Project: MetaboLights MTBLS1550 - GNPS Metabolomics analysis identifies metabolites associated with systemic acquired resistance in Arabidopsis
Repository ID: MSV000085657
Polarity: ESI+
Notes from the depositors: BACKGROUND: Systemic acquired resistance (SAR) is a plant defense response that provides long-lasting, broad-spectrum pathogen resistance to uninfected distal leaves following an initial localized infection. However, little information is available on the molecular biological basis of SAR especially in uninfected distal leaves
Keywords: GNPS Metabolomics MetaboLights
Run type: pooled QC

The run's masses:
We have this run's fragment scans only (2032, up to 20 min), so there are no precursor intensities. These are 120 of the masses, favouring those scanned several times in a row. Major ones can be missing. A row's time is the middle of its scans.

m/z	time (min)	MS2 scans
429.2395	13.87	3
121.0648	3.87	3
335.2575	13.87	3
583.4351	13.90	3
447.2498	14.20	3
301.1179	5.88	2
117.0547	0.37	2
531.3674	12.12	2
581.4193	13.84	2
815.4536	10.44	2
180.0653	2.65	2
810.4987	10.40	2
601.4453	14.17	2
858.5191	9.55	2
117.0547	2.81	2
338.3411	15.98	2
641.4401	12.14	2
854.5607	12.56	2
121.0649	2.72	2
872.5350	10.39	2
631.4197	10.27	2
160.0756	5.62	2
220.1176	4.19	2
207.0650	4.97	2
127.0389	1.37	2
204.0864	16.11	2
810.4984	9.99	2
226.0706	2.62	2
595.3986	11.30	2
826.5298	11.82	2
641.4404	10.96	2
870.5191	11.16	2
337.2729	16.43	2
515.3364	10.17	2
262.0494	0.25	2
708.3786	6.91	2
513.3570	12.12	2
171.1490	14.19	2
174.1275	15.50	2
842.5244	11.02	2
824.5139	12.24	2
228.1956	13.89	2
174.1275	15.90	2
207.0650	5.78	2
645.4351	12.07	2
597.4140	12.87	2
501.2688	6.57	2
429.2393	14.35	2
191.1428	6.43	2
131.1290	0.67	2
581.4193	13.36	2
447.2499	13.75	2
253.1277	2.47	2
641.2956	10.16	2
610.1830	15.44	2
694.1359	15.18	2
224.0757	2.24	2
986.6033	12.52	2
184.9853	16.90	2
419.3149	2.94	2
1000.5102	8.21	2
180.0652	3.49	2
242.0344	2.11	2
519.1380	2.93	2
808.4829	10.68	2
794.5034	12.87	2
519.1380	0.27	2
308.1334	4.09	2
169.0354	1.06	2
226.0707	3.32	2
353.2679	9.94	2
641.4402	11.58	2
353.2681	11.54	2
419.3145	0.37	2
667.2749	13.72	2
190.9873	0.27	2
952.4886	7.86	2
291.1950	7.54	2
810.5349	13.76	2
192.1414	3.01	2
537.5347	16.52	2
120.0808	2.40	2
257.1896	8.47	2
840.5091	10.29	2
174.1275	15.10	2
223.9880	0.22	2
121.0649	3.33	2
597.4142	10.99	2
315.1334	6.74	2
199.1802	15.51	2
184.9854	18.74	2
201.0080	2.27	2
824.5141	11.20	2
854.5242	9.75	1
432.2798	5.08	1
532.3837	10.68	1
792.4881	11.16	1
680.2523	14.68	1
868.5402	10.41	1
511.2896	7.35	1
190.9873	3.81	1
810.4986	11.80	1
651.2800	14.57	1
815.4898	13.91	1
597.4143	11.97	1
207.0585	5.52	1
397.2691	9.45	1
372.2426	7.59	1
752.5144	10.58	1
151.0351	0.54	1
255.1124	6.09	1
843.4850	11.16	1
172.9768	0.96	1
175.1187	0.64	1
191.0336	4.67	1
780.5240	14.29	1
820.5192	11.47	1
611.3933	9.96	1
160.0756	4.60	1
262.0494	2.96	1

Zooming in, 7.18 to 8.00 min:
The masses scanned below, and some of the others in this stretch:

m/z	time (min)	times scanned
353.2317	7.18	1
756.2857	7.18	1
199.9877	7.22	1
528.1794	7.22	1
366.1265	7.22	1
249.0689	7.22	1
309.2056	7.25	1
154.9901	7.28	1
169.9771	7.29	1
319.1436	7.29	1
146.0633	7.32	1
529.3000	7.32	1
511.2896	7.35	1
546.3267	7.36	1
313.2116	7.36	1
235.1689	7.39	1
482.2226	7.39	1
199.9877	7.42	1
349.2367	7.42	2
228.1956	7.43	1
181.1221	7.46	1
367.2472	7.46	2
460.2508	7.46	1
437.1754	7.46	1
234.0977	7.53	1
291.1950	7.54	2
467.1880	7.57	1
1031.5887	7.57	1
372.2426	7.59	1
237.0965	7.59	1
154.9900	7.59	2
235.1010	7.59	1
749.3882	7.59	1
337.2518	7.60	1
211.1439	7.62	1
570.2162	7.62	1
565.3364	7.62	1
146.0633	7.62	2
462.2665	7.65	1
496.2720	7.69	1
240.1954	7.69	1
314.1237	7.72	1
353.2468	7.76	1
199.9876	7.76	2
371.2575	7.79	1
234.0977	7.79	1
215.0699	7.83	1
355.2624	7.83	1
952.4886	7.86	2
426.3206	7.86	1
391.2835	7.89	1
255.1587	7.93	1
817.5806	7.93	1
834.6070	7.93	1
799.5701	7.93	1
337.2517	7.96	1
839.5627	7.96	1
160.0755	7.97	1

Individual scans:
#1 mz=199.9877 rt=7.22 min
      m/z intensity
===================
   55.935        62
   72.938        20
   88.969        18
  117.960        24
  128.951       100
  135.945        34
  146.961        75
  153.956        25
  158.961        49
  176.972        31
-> Reads as inorganic or metal-containing ion. Estimated probability 0.80.

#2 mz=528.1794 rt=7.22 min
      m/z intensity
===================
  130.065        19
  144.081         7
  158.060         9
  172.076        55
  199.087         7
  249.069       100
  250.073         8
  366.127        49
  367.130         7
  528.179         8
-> C26H30N3O7S+; most likely C26H29N3O7S as [M+H]+. No structure assigned. Estimated probability 0.96.

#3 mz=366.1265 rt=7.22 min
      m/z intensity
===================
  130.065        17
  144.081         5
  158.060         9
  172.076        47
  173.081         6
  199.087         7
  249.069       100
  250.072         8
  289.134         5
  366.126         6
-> Low-mass fragments fit 158.060 C10H8NO+, 144.081 C10H10N+, 130.065 C9H8N+. Commonly read as 130.065 (indole methylene), though other structures fit. Tentative formulas, best first: C20H20N3O2S+ 0.82. Top candidate: [M+H]+ of C20H19N3O2S. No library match.

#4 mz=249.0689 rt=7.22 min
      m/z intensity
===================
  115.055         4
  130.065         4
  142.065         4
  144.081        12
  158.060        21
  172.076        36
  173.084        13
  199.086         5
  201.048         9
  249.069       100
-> The ion is C12H13N2O2S+. Estimated probability 0.99.

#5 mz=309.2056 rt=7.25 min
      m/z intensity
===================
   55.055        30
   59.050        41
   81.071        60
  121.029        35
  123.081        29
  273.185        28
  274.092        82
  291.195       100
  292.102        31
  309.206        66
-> The ion is C18H29O4+. Estimated probability 0.98.

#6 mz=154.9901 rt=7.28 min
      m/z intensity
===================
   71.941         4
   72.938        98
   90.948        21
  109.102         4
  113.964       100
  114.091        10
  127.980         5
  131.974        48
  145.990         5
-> Reads as inorganic or metal-containing ion. Estimated probability 0.80.

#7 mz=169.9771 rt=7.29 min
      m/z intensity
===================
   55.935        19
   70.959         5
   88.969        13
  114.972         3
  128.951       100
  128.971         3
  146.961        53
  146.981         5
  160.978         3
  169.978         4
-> Reads as inorganic or metal-containing ion. Estimated probability 0.80.

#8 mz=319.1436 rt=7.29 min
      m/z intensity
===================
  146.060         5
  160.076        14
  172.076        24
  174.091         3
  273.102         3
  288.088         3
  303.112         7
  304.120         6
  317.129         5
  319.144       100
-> The ion is C20H19N2O2+. Estimated probability 0.99.

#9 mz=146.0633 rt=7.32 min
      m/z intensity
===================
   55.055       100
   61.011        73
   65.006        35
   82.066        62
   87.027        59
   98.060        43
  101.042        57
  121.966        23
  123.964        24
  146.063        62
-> Losses from the precursor: CH3NO to 101.042, CH4S to 98.060. [M+H]+ of C6H11NOS; best candidate, uncertain: 5-methylsulfinylpentyl nitrile, C[S+]([O-])CCCCC#N. Estimated probability 0.54.
Candidates for C6H11NOS [M+H]+, with the chance of each: 5-methylsulfinylpentyl nitrile, C[S+]([O-])CCCCC#N: 54%; something else: 46%

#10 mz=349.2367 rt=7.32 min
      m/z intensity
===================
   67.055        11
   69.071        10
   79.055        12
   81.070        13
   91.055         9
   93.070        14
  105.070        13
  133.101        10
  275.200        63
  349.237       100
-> The ion is C21H33O4+. Estimated probability 1.00.
Candidates for C21H34O5 [M+H-H2O]+, with the chance of each: CCC=CCC1C(=O)C=CC1CCCCCCCC(=O)OCC(O)CO: 21%; something else: 79%

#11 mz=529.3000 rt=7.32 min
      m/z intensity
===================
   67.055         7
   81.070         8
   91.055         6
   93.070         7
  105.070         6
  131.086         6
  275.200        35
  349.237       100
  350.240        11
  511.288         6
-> The ion is C27H45O10+. Estimated probability 0.95.

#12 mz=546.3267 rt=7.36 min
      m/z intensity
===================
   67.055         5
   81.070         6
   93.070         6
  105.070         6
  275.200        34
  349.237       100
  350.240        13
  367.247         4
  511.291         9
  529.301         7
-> C27H48NO10+; most likely C27H44O10 as [M+NH4]+. No structure assigned.

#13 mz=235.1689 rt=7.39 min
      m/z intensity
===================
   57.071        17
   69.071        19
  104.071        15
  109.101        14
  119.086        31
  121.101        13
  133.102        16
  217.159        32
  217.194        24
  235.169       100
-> Losses from the precursor: H2O to 217.159. C15H23O2+; most likely C15H22O2 as [M+H]+. No structure assigned. Estimated probability 0.84.

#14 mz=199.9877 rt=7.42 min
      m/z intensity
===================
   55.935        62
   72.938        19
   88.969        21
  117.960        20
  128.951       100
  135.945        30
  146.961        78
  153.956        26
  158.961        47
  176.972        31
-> Reads as inorganic or metal-containing ion. Estimated probability 0.80.

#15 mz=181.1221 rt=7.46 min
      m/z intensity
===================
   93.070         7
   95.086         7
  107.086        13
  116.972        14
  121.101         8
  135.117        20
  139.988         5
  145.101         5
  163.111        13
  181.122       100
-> Losses from the precursor: H2O to 163.111, 2 H2O to 145.101, CH2O2 to 135.117, C2H4O2 to 121.101. Likely Dihydroactinidiolide, CC1(C)CCCC2(C)OC(=O)C=C12 (C11H16O2, [M+H]+). Estimated probability 0.81. Likely class: Benzofurans.
Candidates for C11H16O2 [M+H]+, with the chance of each: Dihydroactinidiolide, CC1(C)CCCC2(C)OC(=O)C=C12: 81%; something else: 19%

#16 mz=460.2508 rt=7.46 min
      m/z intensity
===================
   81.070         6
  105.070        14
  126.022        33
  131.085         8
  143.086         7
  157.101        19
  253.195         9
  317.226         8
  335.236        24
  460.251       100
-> Ion formula probably C26H38NO4S+. Estimated probability 0.53.

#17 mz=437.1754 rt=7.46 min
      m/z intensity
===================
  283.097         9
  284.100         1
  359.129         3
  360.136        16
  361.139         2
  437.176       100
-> Losses from the precursor: C6H6 to 359.129. No formula scored well. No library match.

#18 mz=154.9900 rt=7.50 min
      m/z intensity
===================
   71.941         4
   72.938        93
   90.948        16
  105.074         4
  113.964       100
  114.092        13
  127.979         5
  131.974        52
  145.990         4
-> Reads as inorganic or metal-containing ion. Estimated probability 0.80.

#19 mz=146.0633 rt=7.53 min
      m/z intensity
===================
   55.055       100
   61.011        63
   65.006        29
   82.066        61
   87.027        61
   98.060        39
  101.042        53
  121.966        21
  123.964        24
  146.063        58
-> Losses from the precursor: CH3NO to 101.042, CH4S to 98.060. [M+H]+ of C6H11NOS; best candidate, uncertain: 5-methylsulfinylpentyl nitrile, C[S+]([O-])CCCCC#N. Estimated probability 0.54.
Candidates for C6H11NOS [M+H]+, with the chance of each: 5-methylsulfinylpentyl nitrile, C[S+]([O-])CCCCC#N: 54%; something else: 46%

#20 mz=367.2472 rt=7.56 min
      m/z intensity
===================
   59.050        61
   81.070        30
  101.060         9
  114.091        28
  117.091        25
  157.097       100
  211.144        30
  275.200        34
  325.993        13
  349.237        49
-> Losses from the precursor: H2O to 349.237. Ion formula probably C21H35O5+. Estimated probability 0.85.
Candidates for C21H34O5 [M+H]+, with the chance of each: Cortolone, CC12CCC(O)CC1CCC1C2C(=O)CC2(C)C1CCC2(O)C(O)CO: 25%; something else: 75%

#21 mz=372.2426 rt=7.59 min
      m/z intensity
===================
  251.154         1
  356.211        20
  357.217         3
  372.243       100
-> Likely Gentian violet cation, CN(C)c1ccc(C(=C2C=CC(=[N+](C)C)C=C2)c2ccc(N(C)C)cc2)cc1 (C25H30N3, [M]+).

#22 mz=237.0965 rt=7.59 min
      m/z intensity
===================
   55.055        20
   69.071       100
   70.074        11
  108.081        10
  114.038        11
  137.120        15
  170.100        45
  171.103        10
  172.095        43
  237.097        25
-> Low-mass fragments fit 69.071 C5H9+. No formula scored well. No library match.

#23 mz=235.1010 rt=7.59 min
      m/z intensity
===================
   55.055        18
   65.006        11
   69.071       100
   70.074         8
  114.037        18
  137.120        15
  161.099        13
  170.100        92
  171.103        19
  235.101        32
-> Likely 1-isothiocyanato-8-methanesulfinyloctane, C[S+]([O-])CCCCCCCCN=C=S (C10H19NOS2, [M+H]+). What was isolated is the M+1 isotope of that ion. Estimated probability 0.77.

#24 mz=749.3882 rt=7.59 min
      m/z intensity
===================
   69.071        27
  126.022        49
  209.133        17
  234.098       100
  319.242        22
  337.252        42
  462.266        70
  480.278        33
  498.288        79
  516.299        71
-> Low-mass fragments fit 69.071 C5H9+. No formula scored well. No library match.

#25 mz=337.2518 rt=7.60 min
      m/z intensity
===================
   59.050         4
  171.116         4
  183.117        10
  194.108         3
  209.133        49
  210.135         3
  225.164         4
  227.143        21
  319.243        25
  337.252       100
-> Losses from the precursor: H2O to 319.243. Ion formula probably C24H33O+. Estimated probability 0.84.

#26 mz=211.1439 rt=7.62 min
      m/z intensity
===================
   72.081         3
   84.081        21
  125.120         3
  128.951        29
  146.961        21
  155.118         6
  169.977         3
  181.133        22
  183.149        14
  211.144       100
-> Losses from the precursor: CO to 183.149, CH2O to 181.133. Ion formula probably C11H19N2O2+. The call may need more than this one scan. Estimated probability 0.82.

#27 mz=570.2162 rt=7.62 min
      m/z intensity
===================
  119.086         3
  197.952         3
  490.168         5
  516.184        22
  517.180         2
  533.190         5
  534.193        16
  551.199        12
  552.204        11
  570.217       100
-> Low-mass fragments fit 119.086 C9H11+. No formula scored well. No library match.

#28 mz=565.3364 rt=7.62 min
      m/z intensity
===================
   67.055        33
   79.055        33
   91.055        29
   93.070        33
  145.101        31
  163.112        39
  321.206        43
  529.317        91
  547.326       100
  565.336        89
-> Losses from the precursor: 2 H2O to 529.317. Ion formula probably C31H49O9+. Estimated probability 0.70.

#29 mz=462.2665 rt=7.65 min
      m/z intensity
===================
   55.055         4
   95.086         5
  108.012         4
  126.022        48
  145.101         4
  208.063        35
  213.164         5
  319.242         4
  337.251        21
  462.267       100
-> Ion formula probably C26H40NO4S+. Estimated probability 0.76.

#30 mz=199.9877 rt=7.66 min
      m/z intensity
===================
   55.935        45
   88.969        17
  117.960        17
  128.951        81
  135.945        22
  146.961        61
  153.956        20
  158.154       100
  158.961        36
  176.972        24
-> Reads as inorganic or metal-containing ion. Estimated probability 0.80.

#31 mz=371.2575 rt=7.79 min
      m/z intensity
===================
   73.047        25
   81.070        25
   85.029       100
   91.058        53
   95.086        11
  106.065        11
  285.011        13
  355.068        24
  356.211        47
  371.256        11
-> The ion is C24H35O3+. A better scan would help confirm this.

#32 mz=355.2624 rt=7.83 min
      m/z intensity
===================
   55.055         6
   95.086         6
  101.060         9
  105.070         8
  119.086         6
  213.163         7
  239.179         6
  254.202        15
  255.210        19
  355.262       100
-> The ion is C24H35O2+. May be an in-source fragment. Estimated probability 1.00.

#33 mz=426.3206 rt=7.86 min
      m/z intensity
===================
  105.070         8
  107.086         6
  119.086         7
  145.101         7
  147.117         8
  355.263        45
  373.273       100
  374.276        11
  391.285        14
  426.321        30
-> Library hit: cholic acid; C24H40O5; [M+NH4]+; OC1CC2CC(O)CCC2(C)C2CC(O)C3(C)C(C(C)CCC(=O)O)CCC3C12. A positional isomer or stereoisomer could give the same spectrum.

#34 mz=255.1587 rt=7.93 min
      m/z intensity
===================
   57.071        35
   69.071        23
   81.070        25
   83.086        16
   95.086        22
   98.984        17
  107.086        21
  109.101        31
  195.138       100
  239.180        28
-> Losses from the precursor: C2H4O2 to 195.138, C6H10O4 to 109.101. C14H23O4+; most likely C14H22O4 as [M+H]+. No structure assigned. Estimated probability 0.87.

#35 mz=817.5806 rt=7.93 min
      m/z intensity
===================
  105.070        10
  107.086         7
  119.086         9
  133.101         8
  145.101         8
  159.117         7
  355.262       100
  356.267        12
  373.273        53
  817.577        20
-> Elutes with scan 33, and the two masses fit one molecule, C24H40O5, as [M+NH4]+ there and [2M+H]+ here. So this ion is probably C48H81O10+.

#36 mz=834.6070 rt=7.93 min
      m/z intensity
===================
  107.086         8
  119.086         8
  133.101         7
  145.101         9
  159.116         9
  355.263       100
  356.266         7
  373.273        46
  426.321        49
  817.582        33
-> Elutes with scan 33, and together they fit one molecule, C24H40O5, as [M+NH4]+ there and [2M+NH4]+ here. The ion is then C48H84NO10+.

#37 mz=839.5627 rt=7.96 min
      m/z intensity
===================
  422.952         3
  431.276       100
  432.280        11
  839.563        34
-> The ion is C48H80NaO10+.

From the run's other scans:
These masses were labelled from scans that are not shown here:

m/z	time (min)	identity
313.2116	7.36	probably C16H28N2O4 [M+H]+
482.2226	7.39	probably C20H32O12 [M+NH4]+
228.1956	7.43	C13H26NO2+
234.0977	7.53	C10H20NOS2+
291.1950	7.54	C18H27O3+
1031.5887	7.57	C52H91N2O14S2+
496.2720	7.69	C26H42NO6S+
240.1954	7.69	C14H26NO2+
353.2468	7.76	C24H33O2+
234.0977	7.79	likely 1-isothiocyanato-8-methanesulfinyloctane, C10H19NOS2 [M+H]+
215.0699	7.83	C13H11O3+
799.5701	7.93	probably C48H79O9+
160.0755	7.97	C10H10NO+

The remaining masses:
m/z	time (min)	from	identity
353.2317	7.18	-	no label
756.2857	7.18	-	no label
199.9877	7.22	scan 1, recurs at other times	probably an inorganic or metal-containing ion (perhaps background, or a peak's tail)
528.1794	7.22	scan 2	probably C26H29N3O7S [M+H]+
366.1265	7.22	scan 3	no label
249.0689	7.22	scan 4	C12H13N2O2S+
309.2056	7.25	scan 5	C18H29O4+
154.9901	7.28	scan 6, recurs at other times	probably an inorganic or metal-containing ion (perhaps background, or a peak's tail)
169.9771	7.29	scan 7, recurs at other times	probably an inorganic or metal-containing ion (perhaps background, or a peak's tail)
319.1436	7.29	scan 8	C20H19N2O2+
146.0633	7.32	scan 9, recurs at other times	tentatively 5-methylsulfinylpentyl nitrile, C6H11NOS [M+H]+ (perhaps background, or a peak's tail)
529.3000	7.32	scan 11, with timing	probably [M+H]+ of the molecule that gives 546.3267 (C27H44O10)
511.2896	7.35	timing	probably [M+H-H2O]+ of the molecule that gives 546.3267 (C27H44O10)
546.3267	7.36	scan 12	probably C27H44O10 [M+NH4]+
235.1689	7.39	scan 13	probably C15H22O2 [M+H]+
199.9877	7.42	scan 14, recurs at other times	probably an inorganic or metal-containing ion (perhaps background, or a peak's tail)
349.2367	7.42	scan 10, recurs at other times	C21H33O4+ (perhaps background, or a peak's tail)
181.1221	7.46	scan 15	likely Dihydroactinidiolide, C11H16O2 [M+H]+
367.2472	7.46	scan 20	tentatively C21H35O5+
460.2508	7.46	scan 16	tentatively C26H38NO4S+
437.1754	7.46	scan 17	no label
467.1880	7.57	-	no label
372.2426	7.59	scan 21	likely Gentian violet cation, C25H30N3 [M]+, usually a lab contaminant
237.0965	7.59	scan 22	no label
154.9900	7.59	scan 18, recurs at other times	probably an inorganic or metal-containing ion (perhaps background, or a peak's tail)
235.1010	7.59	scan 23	perhaps an isotope peak of C10H20NOS2+
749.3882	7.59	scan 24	no label
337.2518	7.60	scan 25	tentatively C24H33O+
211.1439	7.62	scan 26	tentatively C11H19N2O2+
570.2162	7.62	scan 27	no label
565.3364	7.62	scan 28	tentatively C31H49O9+
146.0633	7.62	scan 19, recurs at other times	tentatively 5-methylsulfinylpentyl nitrile, C6H11NOS [M+H]+ (perhaps background, or a peak's tail)
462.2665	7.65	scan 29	tentatively C26H40NO4S+
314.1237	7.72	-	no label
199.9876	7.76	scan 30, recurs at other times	probably an inorganic or metal-containing ion (perhaps background, or a peak's tail)
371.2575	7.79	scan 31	probably C24H35O3+
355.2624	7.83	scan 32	C24H35O2+
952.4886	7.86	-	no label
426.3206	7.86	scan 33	putatively cholic acid, C24H40O5 [M+NH4]+
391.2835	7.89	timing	probably [M+H-H2O]+ of the molecule that gives 426.3206 (putatively cholic acid)
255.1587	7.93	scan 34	probably C14H22O4 [M+H]+
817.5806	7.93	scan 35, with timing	probably [2M+H]+ of the molecule that gives 426.3206 (putatively cholic acid)
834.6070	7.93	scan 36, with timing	probably [2M+NH4]+ of the molecule that gives 426.3206 (putatively cholic acid)
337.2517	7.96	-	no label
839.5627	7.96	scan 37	probably C48H80NaO10+

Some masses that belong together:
- At 7.36 min, 3 masses probably come from one molecule, C27H44O10: 546.3267 [M+NH4]+, 529.3000 [M+H]+ and 511.2896 [M+H-H2O]+.
- At 7.86 min, 4 masses probably come from one molecule, putatively cholic acid (C24H40O5): 426.3206 [M+NH4]+, 391.2835 [M+H-H2O]+, 817.5806 [2M+H]+ and 834.6070 [2M+NH4]+.